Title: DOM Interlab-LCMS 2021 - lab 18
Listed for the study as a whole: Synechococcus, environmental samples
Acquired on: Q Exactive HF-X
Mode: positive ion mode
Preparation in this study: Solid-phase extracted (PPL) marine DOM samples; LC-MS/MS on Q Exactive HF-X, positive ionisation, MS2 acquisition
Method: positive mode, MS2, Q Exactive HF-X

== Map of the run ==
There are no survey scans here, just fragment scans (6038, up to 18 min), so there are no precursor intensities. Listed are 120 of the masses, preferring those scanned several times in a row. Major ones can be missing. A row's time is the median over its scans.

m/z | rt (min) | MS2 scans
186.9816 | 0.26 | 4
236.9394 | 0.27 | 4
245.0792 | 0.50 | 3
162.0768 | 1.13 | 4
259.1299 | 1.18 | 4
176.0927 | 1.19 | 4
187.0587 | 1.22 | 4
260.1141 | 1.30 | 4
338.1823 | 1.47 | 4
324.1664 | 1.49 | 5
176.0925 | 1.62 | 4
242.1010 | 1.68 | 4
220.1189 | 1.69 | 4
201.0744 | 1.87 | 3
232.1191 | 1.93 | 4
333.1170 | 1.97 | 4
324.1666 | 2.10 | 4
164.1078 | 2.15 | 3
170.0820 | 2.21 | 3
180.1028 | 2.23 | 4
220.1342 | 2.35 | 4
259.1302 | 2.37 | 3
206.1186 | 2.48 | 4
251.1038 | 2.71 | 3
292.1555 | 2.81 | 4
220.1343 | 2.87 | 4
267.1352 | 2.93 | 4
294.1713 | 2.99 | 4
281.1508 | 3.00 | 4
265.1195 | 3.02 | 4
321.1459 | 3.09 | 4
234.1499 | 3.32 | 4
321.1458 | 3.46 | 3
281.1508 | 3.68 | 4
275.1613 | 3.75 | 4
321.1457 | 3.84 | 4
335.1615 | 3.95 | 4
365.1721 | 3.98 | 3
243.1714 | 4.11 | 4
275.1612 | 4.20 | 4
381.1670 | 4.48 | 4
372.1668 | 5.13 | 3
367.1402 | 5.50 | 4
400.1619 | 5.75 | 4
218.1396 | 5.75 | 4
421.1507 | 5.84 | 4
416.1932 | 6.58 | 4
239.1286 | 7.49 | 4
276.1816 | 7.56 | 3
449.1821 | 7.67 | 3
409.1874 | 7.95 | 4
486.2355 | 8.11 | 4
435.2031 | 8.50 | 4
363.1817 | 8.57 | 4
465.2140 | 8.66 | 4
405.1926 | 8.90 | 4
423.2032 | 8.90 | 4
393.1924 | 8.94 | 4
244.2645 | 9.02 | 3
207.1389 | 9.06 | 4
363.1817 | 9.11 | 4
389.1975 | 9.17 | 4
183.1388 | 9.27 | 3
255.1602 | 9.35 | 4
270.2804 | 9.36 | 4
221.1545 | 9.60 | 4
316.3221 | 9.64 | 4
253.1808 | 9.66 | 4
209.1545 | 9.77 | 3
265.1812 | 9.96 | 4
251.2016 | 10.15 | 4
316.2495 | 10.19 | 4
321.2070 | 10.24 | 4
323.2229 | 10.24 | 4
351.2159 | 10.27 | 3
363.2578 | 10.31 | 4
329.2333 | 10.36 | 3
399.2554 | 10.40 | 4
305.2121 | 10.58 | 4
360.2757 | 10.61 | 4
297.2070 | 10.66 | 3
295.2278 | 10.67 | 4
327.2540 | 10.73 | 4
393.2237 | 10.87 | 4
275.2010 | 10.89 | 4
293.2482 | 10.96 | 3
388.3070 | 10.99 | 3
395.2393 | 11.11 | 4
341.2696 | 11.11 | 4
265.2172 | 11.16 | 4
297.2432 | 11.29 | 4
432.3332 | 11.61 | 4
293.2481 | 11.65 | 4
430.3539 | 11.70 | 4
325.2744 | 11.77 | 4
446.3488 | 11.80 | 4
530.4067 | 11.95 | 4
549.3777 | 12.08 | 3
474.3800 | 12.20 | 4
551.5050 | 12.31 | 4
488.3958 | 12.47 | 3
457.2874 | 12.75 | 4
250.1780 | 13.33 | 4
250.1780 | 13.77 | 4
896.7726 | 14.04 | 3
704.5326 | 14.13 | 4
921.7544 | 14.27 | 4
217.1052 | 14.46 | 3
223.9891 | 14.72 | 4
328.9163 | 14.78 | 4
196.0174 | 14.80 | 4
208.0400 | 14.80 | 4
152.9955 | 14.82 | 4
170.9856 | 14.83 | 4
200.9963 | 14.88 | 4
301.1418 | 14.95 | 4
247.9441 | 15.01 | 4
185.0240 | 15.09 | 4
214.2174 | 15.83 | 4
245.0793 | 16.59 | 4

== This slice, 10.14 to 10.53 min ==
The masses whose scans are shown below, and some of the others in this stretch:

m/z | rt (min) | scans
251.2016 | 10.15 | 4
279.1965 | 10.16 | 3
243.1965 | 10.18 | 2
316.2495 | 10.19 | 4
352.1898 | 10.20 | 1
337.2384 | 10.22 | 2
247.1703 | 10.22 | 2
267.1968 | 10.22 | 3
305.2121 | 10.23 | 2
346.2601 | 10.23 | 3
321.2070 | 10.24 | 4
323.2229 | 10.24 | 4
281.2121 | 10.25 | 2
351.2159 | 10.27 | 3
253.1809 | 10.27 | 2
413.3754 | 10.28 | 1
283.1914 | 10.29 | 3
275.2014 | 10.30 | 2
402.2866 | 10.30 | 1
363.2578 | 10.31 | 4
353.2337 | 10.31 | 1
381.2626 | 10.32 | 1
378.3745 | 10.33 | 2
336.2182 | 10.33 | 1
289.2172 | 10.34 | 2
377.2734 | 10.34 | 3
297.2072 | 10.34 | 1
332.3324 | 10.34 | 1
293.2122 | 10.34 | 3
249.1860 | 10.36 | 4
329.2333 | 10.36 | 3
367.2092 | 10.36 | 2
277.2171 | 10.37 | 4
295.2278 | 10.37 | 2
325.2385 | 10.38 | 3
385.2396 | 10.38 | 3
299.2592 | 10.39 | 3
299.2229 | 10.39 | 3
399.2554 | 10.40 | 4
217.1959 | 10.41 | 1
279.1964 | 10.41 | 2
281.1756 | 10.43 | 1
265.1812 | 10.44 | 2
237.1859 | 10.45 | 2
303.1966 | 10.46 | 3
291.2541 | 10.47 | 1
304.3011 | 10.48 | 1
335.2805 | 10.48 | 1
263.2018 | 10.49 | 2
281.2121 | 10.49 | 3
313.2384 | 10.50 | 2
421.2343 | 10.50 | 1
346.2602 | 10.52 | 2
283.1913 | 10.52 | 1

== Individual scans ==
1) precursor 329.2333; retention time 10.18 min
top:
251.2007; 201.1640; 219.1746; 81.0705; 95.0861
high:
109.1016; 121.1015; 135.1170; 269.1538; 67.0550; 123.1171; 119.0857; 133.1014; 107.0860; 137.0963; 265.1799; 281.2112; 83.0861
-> Likely formula C18H32O5 ([M+H]+, ion C18H33O5+).
Fragment ions: 67.0550 = C5H7+ | 81.0705 = C6H9+ | 83.0861 = C6H11+ | 95.0861 = C7H11+ | 107.0860 = C8H11+ | 109.1016 = C8H13+ | 119.0857 = C9H11+ | 121.1015 = C9H13+ | 123.1171 = C9H15+ | 133.1014 = C10H13+ | 135.1170 = C10H15+ | 137.0963 = C9H13O+ | 201.1640 = C15H21+ | 219.1746 = C15H23O+ | 251.2007 = C16H27O2+ (loss of C2H6O3) | 265.1799 = C16H25O3+ | 281.2112 = C17H29O3+ (loss of CH4O2)

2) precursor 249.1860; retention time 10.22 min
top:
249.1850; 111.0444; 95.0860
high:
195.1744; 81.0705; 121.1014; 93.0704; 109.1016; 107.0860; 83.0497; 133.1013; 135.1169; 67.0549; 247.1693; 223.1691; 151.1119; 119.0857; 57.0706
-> Composition C16H25O2+; not identified further.
Fragment ions: 57.0706 = C4H9+ | 67.0549 = C5H7+ | 81.0705 = C6H9+ | 83.0497 = C5H7O+ | 93.0704 = C7H9+ | 95.0860 = C7H11+ | 107.0860 = C8H11+ | 109.1016 = C8H13+ | 111.0444 = C6H7O2+ | 119.0857 = C9H11+ | 121.1014 = C9H13+ | 133.1013 = C10H13+ | 135.1169 = C10H15+ | 151.1119 = C10H15O+ (loss of C6H10O) | 195.1744 = C13H23O+ (loss of C3H2O) | 223.1691 = C14H23O2+ (loss of C2H2) | 249.1850 = C16H25O2+ precursor

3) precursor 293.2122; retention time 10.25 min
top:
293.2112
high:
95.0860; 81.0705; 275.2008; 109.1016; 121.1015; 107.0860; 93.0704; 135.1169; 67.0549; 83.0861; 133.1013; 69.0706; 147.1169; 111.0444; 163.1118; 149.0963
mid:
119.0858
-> Composition C18H29O3+; not identified further. Likely class: Fatty Acyls. Possibly formed in the source.
Fragment ions: 67.0549 = C5H7+ | 69.0706 = C5H9+ | 81.0705 = C6H9+ | 83.0861 = C6H11+ | 93.0704 = C7H9+ | 95.0860 = C7H11+ | 107.0860 = C8H11+ | 109.1016 = C8H13+ | 111.0444 = C6H7O2+ | 119.0858 = C9H11+ | 121.1015 = C9H13+ | 133.1013 = C10H13+ | 135.1169 = C10H15+ | 147.1169 = C11H15+ | 149.0963 = C10H13O+ | 163.1118 = C11H15O+ | 275.2008 = C18H27O2+ (loss of H2O) | 293.2112 = C18H29O3+ precursor

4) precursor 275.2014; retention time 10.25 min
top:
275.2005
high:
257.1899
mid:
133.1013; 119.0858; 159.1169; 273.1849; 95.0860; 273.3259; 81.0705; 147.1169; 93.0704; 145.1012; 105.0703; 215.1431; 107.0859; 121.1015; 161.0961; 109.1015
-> Composition C18H27O2+; not identified further. Likely class: Fatty Acyls. Possibly formed in the source.
Fragment ions: 81.0705 = C6H9+ | 93.0704 = C7H9+ | 95.0860 = C7H11+ | 105.0703 = C8H9+ | 107.0859 = C8H11+ | 109.1015 = C8H13+ | 119.0858 = C9H11+ | 121.1015 = C9H13+ | 133.1013 = C10H13+ | 145.1012 = C11H13+ | 147.1169 = C11H15+ | 159.1169 = C12H15+ | 161.0961 = C11H13O+ | 215.1431 = C15H19O+ (loss of C3H8O) | 257.1899 = C18H25O+ (loss of H2O) | 275.2005 = C18H27O2+ precursor

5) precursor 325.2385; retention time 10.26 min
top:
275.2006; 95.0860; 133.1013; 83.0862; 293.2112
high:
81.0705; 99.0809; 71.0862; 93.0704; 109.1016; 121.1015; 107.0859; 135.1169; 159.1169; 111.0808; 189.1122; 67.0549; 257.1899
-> Composition C19H33O4+; not identified further.
Fragment ions: 67.0549 = C5H7+ | 71.0862 = C5H11+ | 81.0705 = C6H9+ | 83.0862 = C6H11+ | 93.0704 = C7H9+ | 95.0860 = C7H11+ | 99.0809 = C6H11O+ | 107.0859 = C8H11+ | 109.1016 = C8H13+ | 111.0808 = C7H11O+ | 121.1015 = C9H13+ | 133.1013 = C10H13+ | 135.1169 = C10H15+ | 159.1169 = C12H15+ | 189.1122 = C9H17O4+ | 257.1899 = C18H25O+ | 275.2006 = C18H27O2+ | 293.2112 = C18H29O3+ (loss of CH4O)

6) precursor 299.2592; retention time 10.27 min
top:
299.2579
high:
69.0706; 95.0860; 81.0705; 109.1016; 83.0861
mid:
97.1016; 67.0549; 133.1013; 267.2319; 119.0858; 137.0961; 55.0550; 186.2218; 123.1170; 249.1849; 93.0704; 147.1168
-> Composition C18H35O3+; not identified further.
Fragment ions: 55.0550 = C4H7+ | 67.0549 = C5H7+ | 69.0706 = C5H9+ | 81.0705 = C6H9+ | 83.0861 = C6H11+ | 93.0704 = C7H9+ | 95.0860 = C7H11+ | 97.1016 = C7H13+ | 109.1016 = C8H13+ | 119.0858 = C9H11+ | 123.1170 = C9H15+ | 133.1013 = C10H13+ | 137.0961 = C9H13O+ | 147.1168 = C11H15+ | 267.2319 = C17H31O2+ (loss of CH4O) | 299.2579 = C18H35O3+ precursor

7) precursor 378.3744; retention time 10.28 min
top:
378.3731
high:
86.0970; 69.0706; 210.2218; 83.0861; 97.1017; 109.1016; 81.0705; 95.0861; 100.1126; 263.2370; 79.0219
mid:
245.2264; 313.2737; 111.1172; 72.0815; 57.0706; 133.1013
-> Ion formula probably C25H48NO+.
Fragment ions: 57.0706 = C4H9+ | 69.0706 = C5H9+ | 72.0815 = C4H10N+ | 81.0705 = C6H9+ | 83.0861 = C6H11+ | 86.0970 = C5H12N+ | 95.0861 = C7H11+ | 97.1017 = C7H13+ | 100.1126 = C6H14N+ | 109.1016 = C8H13+ | 111.1172 = C8H15+ | 133.1013 = C10H13+ | 210.2218 = C14H28N+ | 263.2370 = C18H31O+ | 378.3731 = C25H48NO+ precursor

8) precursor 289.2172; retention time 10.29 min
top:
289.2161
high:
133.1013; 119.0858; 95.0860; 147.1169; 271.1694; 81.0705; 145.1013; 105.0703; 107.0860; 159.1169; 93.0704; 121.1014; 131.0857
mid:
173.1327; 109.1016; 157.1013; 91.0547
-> Composition C19H29O2+; not identified further.
Fragment ions: 81.0705 = C6H9+ | 91.0547 = C7H7+ | 93.0704 = C7H9+ | 95.0860 = C7H11+ | 105.0703 = C8H9+ | 107.0860 = C8H11+ | 109.1016 = C8H13+ | 119.0858 = C9H11+ | 121.1014 = C9H13+ | 131.0857 = C10H11+ | 133.1013 = C10H13+ | 145.1013 = C11H13+ | 147.1169 = C11H15+ | 157.1013 = C12H13+ | 159.1169 = C12H15+ | 173.1327 = C13H17+ | 289.2161 = C19H29O2+ precursor

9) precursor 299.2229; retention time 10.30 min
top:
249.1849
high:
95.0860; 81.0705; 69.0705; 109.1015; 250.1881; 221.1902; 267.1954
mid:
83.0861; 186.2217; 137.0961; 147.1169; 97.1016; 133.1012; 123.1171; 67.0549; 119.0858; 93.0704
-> Composition C17H31O4+; not identified further.
Fragment ions: 67.0549 = C5H7+ | 69.0705 = C5H9+ | 81.0705 = C6H9+ | 83.0861 = C6H11+ | 93.0704 = C7H9+ | 95.0860 = C7H11+ | 97.1016 = C7H13+ | 109.1015 = C8H13+ | 119.0858 = C9H11+ | 123.1171 = C9H15+ | 133.1012 = C10H13+ | 137.0961 = C9H13O+ | 147.1169 = C11H15+ | 221.1902 = C15H25O+ (loss of C2H6O3) | 249.1849 = C16H25O2+ | 267.1954 = C16H27O3+ (loss of CH4O)

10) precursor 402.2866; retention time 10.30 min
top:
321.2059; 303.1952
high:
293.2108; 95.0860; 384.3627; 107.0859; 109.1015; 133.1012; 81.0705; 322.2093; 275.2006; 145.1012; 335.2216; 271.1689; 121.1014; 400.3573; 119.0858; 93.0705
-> Likely formula C21H36O6 ([M+NH4]+, ion C21H40NO6+).
Fragment ions: 81.0705 = C6H9+ | 93.0705 = C7H9+ | 95.0860 = C7H11+ | 107.0859 = C8H11+ | 109.1015 = C8H13+ | 119.0858 = C9H11+ | 121.1014 = C9H13+ | 133.1012 = C10H13+ | 145.1012 = C11H13+ | 271.1689 = C18H23O2+ | 275.2006 = C18H27O2+ | 293.2108 = C18H29O3+ | 303.1952 = C19H27O3+ | 321.2059 = C19H29O4+ | 335.2216 = C20H31O4+

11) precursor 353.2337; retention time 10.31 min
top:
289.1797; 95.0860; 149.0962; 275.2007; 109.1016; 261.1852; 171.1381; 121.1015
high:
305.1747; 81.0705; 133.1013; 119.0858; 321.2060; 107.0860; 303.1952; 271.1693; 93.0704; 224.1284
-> Composition C20H33O5+; not identified further.
Fragment ions: 81.0705 = C6H9+ | 93.0704 = C7H9+ | 95.0860 = C7H11+ | 107.0860 = C8H11+ | 109.1016 = C8H13+ | 119.0858 = C9H11+ | 121.1015 = C9H13+ | 133.1013 = C10H13+ | 149.0962 = C10H13O+ | 171.1381 = C10H19O2+ | 261.1852 = C17H25O2+ (loss of C3H8O3) | 271.1693 = C18H23O2+ | 275.2007 = C18H27O2+ (loss of C2H6O3) | 289.1797 = C18H25O3+ | 303.1952 = C19H27O3+ | 305.1747 = C18H25O4+ | 321.2060 = C19H29O4+ (loss of CH4O)

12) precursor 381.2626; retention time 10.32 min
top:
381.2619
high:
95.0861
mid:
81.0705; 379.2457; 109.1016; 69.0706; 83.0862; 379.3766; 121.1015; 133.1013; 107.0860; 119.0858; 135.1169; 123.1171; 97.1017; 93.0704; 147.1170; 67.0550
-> Small ions: 147.1170 C11H15+, 135.1169 C10H15+, 133.1013 C10H13+, 123.1171 C9H15+, 121.1015 C9H13+, 119.0858 C9H11+, 109.1016 C8H13+, 107.0860 C8H11+, 97.1017 C7H13+, 95.0861 C7H11+, 93.0704 C7H9+, 83.0862 C6H11+, 81.0705 C6H9+, 69.0706 C5H9+, 67.0550 C5H7+.

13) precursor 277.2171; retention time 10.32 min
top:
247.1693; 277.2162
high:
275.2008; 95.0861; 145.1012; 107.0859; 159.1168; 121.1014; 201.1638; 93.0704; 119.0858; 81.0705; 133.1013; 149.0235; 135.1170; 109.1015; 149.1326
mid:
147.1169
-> Composition C18H29O2+; not identified further.
Fragment ions: 81.0705 = C6H9+ | 93.0704 = C7H9+ | 95.0861 = C7H11+ | 107.0859 = C8H11+ | 109.1015 = C8H13+ | 119.0858 = C9H11+ | 121.1014 = C9H13+ | 133.1013 = C10H13+ | 135.1170 = C10H15+ | 145.1012 = C11H13+ | 147.1169 = C11H15+ | 149.1326 = C11H17+ | 159.1168 = C12H15+ | 201.1638 = C15H21+ (loss of C3H8O2) | 247.1693 = C16H23O2+ (loss of C2H6) | 277.2162 = C18H29O2+ precursor

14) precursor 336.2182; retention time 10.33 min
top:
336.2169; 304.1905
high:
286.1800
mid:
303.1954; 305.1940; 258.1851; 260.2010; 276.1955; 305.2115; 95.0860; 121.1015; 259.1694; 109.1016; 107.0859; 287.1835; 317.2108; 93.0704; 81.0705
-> Composition C19H30NO4+; not identified further.
Fragment ions: 81.0705 = C6H9+ | 93.0704 = C7H9+ | 95.0860 = C7H11+ | 107.0859 = C8H11+ | 109.1016 = C8H13+ | 121.1015 = C9H13+ | 258.1851 = C17H24NO+ (loss of C2H6O3) | 259.1694 = C17H23O2+ (loss of C2H7NO2) | 260.2010 = C17H26NO+ (loss of C2H4O3) | 276.1955 = C17H26NO2+ (loss of C2H4O2) | 286.1800 = C18H24NO2+ | 304.1905 = C18H26NO3+ (loss of CH4O) | 336.2169 = C19H30NO4+ precursor

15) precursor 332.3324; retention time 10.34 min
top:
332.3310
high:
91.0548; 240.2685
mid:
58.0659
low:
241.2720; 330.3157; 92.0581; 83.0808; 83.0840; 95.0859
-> Composition C23H42N+; not identified further. Likely class: Benzene and substituted derivatives.
Fragment ions: 58.0659 = C3H8N+ | 91.0548 = C7H7+ | 240.2685 = C16H34N+ (loss of C7H8) | 332.3310 = C23H42N+ precursor

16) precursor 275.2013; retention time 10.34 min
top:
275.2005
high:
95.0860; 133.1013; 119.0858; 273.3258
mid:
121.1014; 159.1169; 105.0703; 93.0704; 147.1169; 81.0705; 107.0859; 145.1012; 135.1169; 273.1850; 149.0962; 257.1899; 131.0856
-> Composition C18H27O2+; not identified further. Likely class: Fatty Acyls.
Fragment ions: 81.0705 = C6H9+ | 93.0704 = C7H9+ | 95.0860 = C7H11+ | 105.0703 = C8H9+ | 107.0859 = C8H11+ | 119.0858 = C9H11+ | 121.1014 = C9H13+ | 131.0856 = C10H11+ | 133.1013 = C10H13+ | 135.1169 = C10H15+ | 145.1012 = C11H13+ | 147.1169 = C11H15+ | 149.0962 = C10H13O+ | 159.1169 = C12H15+ | 257.1899 = C18H25O+ (loss of H2O) | 275.2005 = C18H27O2+ precursor

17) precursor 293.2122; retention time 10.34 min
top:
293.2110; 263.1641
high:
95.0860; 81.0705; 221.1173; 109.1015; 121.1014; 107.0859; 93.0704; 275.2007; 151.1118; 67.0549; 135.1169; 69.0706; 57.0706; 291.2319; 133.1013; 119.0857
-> Composition C18H29O3+; not identified further.
Fragment ions: 57.0706 = C4H9+ | 67.0549 = C5H7+ | 69.0706 = C5H9+ | 81.0705 = C6H9+ | 93.0704 = C7H9+ | 95.0860 = C7H11+ | 107.0859 = C8H11+ | 109.1015 = C8H13+ | 119.0857 = C9H11+ | 121.1014 = C9H13+ | 133.1013 = C10H13+ | 135.1169 = C10H15+ | 151.1118 = C10H15O+ | 221.1173 = C13H17O3+ (loss of C5H12) | 263.1641 = C16H23O3+ (loss of C2H6) | 275.2007 = C18H27O2+ (loss of H2O) | 293.2110 = C18H29O3+ precursor

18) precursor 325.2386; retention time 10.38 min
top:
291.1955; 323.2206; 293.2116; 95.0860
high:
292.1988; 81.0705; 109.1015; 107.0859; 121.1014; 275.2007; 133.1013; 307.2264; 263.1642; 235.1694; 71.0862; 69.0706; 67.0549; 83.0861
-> Likely formula C19H32O4 ([M+H]+, ion C19H33O4+).
Fragment ions: 67.0549 = C5H7+ | 69.0706 = C5H9+ | 71.0862 = C5H11+ | 81.0705 = C6H9+ | 83.0861 = C6H11+ | 95.0860 = C7H11+ | 107.0859 = C8H11+ | 109.1015 = C8H13+ | 121.1014 = C9H13+ | 133.1013 = C10H13+ | 235.1694 = C15H23O2+ (loss of C4H10O2) | 263.1642 = C16H23O3+ | 275.2007 = C18H27O2+ | 291.1955 = C18H27O3+ | 293.2116 = C18H29O3+ (loss of CH4O) | 307.2264 = C19H31O3+ (loss of H2O)

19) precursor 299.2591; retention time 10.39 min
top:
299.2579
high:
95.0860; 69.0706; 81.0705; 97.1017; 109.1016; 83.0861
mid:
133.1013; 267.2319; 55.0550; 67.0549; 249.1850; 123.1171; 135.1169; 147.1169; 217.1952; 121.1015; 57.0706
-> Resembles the [M+H-H2O]+ spectrum of FA 18:1;O2 (m/z 297.2424); the precursor differs by +H2. That gives C18H35O3+. The formula is firmer than the structure.
Fragment ions: 55.0550 = C4H7+ | 57.0706 = C4H9+ | 67.0549 = C5H7+ | 69.0706 = C5H9+ | 81.0705 = C6H9+ | 83.0861 = C6H11+ | 95.0860 = C7H11+ | 97.1017 = C7H13+ | 109.1016 = C8H13+ | 121.1015 = C9H13+ | 123.1171 = C9H15+ | 133.1013 = C10H13+ | 135.1169 = C10H15+ | 147.1169 = C11H15+ | 299.2579 = C18H35O3+ precursor

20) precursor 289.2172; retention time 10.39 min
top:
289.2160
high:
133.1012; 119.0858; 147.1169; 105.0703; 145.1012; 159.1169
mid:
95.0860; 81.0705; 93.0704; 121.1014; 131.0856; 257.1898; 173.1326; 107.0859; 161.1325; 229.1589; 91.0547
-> Composition C19H29O2+; not identified further.
Fragment ions: 81.0705 = C6H9+ | 91.0547 = C7H7+ | 93.0704 = C7H9+ | 95.0860 = C7H11+ | 105.0703 = C8H9+ | 107.0859 = C8H11+ | 119.0858 = C9H11+ | 121.1014 = C9H13+ | 131.0856 = C10H11+ | 133.1012 = C10H13+ | 145.1012 = C11H13+ | 147.1169 = C11H15+ | 159.1169 = C12H15+ | 161.1325 = C12H17+ | 173.1326 = C13H17+ | 229.1589 = C16H21O+ (loss of C3H8O) | 257.1898 = C18H25O+ (loss of CH4O) | 289.2160 = C19H29O2+ precursor

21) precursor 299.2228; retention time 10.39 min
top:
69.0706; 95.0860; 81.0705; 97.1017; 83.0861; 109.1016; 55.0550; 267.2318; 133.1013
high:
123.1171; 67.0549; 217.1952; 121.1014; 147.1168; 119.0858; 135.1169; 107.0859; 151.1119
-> Ion formula probably C17H31O4+.
Fragment ions: 55.0550 = C4H7+ | 67.0549 = C5H7+ | 69.0706 = C5H9+ | 81.0705 = C6H9+ | 83.0861 = C6H11+ | 95.0860 = C7H11+ | 97.1017 = C7H13+ | 107.0859 = C8H11+ | 109.1016 = C8H13+ | 119.0858 = C9H11+ | 121.1014 = C9H13+ | 123.1171 = C9H15+ | 133.1013 = C10H13+ | 135.1169 = C10H15+ | 147.1168 = C11H15+ | 151.1119 = C10H15O+ | 217.1952 = C16H25+

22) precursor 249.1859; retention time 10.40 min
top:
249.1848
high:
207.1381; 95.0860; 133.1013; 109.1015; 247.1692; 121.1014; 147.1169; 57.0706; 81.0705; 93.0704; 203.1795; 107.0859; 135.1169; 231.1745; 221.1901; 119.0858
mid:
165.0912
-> Composition C16H25O2+; not identified further. Possibly formed in the source.
Fragment ions: 57.0706 = C4H9+ | 81.0705 = C6H9+ | 93.0704 = C7H9+ | 95.0860 = C7H11+ | 107.0859 = C8H11+ | 109.1015 = C8H13+ | 119.0858 = C9H11+ | 121.1014 = C9H13+ | 133.1013 = C10H13+ | 135.1169 = C10H15+ | 147.1169 = C11H15+ | 165.0912 = C10H13O2+ (loss of C6H12) | 203.1795 = C15H23+ (loss of CH2O2) | 207.1381 = C13H19O2+ (loss of C3H6) | 221.1901 = C15H25O+ (loss of CO) | 231.1745 = C16H23O+ (loss of H2O) | 249.1848 = C16H25O2+ precursor

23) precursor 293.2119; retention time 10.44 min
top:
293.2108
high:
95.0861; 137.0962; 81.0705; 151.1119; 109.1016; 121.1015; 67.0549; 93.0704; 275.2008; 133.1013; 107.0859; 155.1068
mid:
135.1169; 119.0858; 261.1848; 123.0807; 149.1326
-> Composition C18H29O3+; not identified further.
Fragment ions: 67.0549 = C5H7+ | 81.0705 = C6H9+ | 93.0704 = C7H9+ | 95.0861 = C7H11+ | 107.0859 = C8H11+ | 109.1016 = C8H13+ | 119.0858 = C9H11+ | 121.1015 = C9H13+ | 123.0807 = C8H11O+ | 133.1013 = C10H13+ | 135.1169 = C10H15+ | 137.0962 = C9H13O+ | 149.1326 = C11H17+ | 151.1119 = C10H15O+ | 155.1068 = C9H15O2+ | 261.1848 = C17H25O2+ (loss of CH4O) | 275.2008 = C18H27O2+ (loss of H2O) | 293.2108 = C18H29O3+ precursor

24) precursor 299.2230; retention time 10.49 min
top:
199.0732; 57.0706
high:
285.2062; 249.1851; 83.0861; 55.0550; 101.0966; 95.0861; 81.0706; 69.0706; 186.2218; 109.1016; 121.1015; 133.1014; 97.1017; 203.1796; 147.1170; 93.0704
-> Likely formula C17H30O4 ([M+H]+, ion C17H31O4+).
Fragment ions: 55.0550 = C4H7+ | 57.0706 = C4H9+ | 69.0706 = C5H9+ | 81.0706 = C6H9+ | 83.0861 = C6H11+ | 93.0704 = C7H9+ | 95.0861 = C7H11+ | 97.1017 = C7H13+ | 101.0966 = C6H13O+ | 109.1016 = C8H13+ | 121.1015 = C9H13+ | 133.1014 = C10H13+ | 147.1170 = C11H15+ | 203.1796 = C15H23+ | 249.1851 = C16H25O2+ | 285.2062 = C16H29O4+ (loss of CH2)

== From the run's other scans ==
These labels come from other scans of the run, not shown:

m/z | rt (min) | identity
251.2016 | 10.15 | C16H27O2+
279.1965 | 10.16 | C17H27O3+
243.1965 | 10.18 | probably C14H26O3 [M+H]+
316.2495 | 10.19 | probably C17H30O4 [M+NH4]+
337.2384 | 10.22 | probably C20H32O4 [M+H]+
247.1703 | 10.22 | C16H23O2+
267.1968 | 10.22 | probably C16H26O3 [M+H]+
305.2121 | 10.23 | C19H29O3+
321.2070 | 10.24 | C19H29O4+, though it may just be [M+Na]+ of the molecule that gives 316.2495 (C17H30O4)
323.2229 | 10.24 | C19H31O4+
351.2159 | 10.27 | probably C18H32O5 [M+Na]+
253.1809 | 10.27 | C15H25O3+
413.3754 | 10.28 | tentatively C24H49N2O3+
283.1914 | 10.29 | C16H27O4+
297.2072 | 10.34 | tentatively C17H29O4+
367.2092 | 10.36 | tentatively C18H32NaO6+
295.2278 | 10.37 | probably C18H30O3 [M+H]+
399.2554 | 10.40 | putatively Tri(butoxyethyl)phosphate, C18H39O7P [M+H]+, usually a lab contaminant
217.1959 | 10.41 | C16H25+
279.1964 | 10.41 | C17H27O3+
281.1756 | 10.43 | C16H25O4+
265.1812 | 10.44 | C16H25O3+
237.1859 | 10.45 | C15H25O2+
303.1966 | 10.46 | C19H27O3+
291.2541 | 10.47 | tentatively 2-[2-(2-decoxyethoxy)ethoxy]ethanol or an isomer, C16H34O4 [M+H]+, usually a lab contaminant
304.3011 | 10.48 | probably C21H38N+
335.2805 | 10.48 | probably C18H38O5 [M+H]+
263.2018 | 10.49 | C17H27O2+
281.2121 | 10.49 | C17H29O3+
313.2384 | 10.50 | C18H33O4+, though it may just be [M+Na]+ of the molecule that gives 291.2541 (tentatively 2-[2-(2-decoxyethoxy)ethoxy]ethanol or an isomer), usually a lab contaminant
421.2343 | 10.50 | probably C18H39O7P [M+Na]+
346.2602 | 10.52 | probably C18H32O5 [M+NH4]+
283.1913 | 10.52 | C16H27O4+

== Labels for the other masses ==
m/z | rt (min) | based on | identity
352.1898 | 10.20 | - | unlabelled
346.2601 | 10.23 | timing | probably [M+NH4]+ of the molecule that gives 351.2159 (C18H32O5)
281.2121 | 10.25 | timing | probably [M+H-H2O]+ of the molecule that gives 316.2495 (C17H30O4)
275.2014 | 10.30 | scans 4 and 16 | C18H27O2+
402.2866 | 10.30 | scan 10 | probably C21H36O6 [M+NH4]+
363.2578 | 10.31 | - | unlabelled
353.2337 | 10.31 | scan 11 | C20H33O5+
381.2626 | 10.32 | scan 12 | unlabelled
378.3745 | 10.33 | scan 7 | tentatively C25H48NO+
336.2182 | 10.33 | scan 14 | C19H30NO4+
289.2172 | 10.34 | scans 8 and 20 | C19H29O2+
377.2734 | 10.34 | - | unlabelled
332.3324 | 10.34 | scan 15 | C23H42N+
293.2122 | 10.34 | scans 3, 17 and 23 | C18H29O3+
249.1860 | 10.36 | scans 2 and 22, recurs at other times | C16H25O2+ (perhaps background, or a peak's tail)
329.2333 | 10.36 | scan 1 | probably C18H32O5 [M+H]+
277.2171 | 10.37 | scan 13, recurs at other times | C18H29O2+ (perhaps background, or a peak's tail)
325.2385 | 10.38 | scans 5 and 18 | probably C19H32O4 [M+H]+
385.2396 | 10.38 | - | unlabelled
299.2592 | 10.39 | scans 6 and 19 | C18H35O3+
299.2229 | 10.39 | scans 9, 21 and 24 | probably C17H30O4 [M+H]+

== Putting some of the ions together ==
- At 10.19 min, 2 masses probably come from one molecule, C17H30O4: 316.2495 [M+NH4]+ and 281.2121 [M+H-H2O]+.
- At 10.27 min, 2 masses probably come from one molecule, C18H32O5: 351.2159 [M+Na]+ and 346.2601 [M+NH4]+.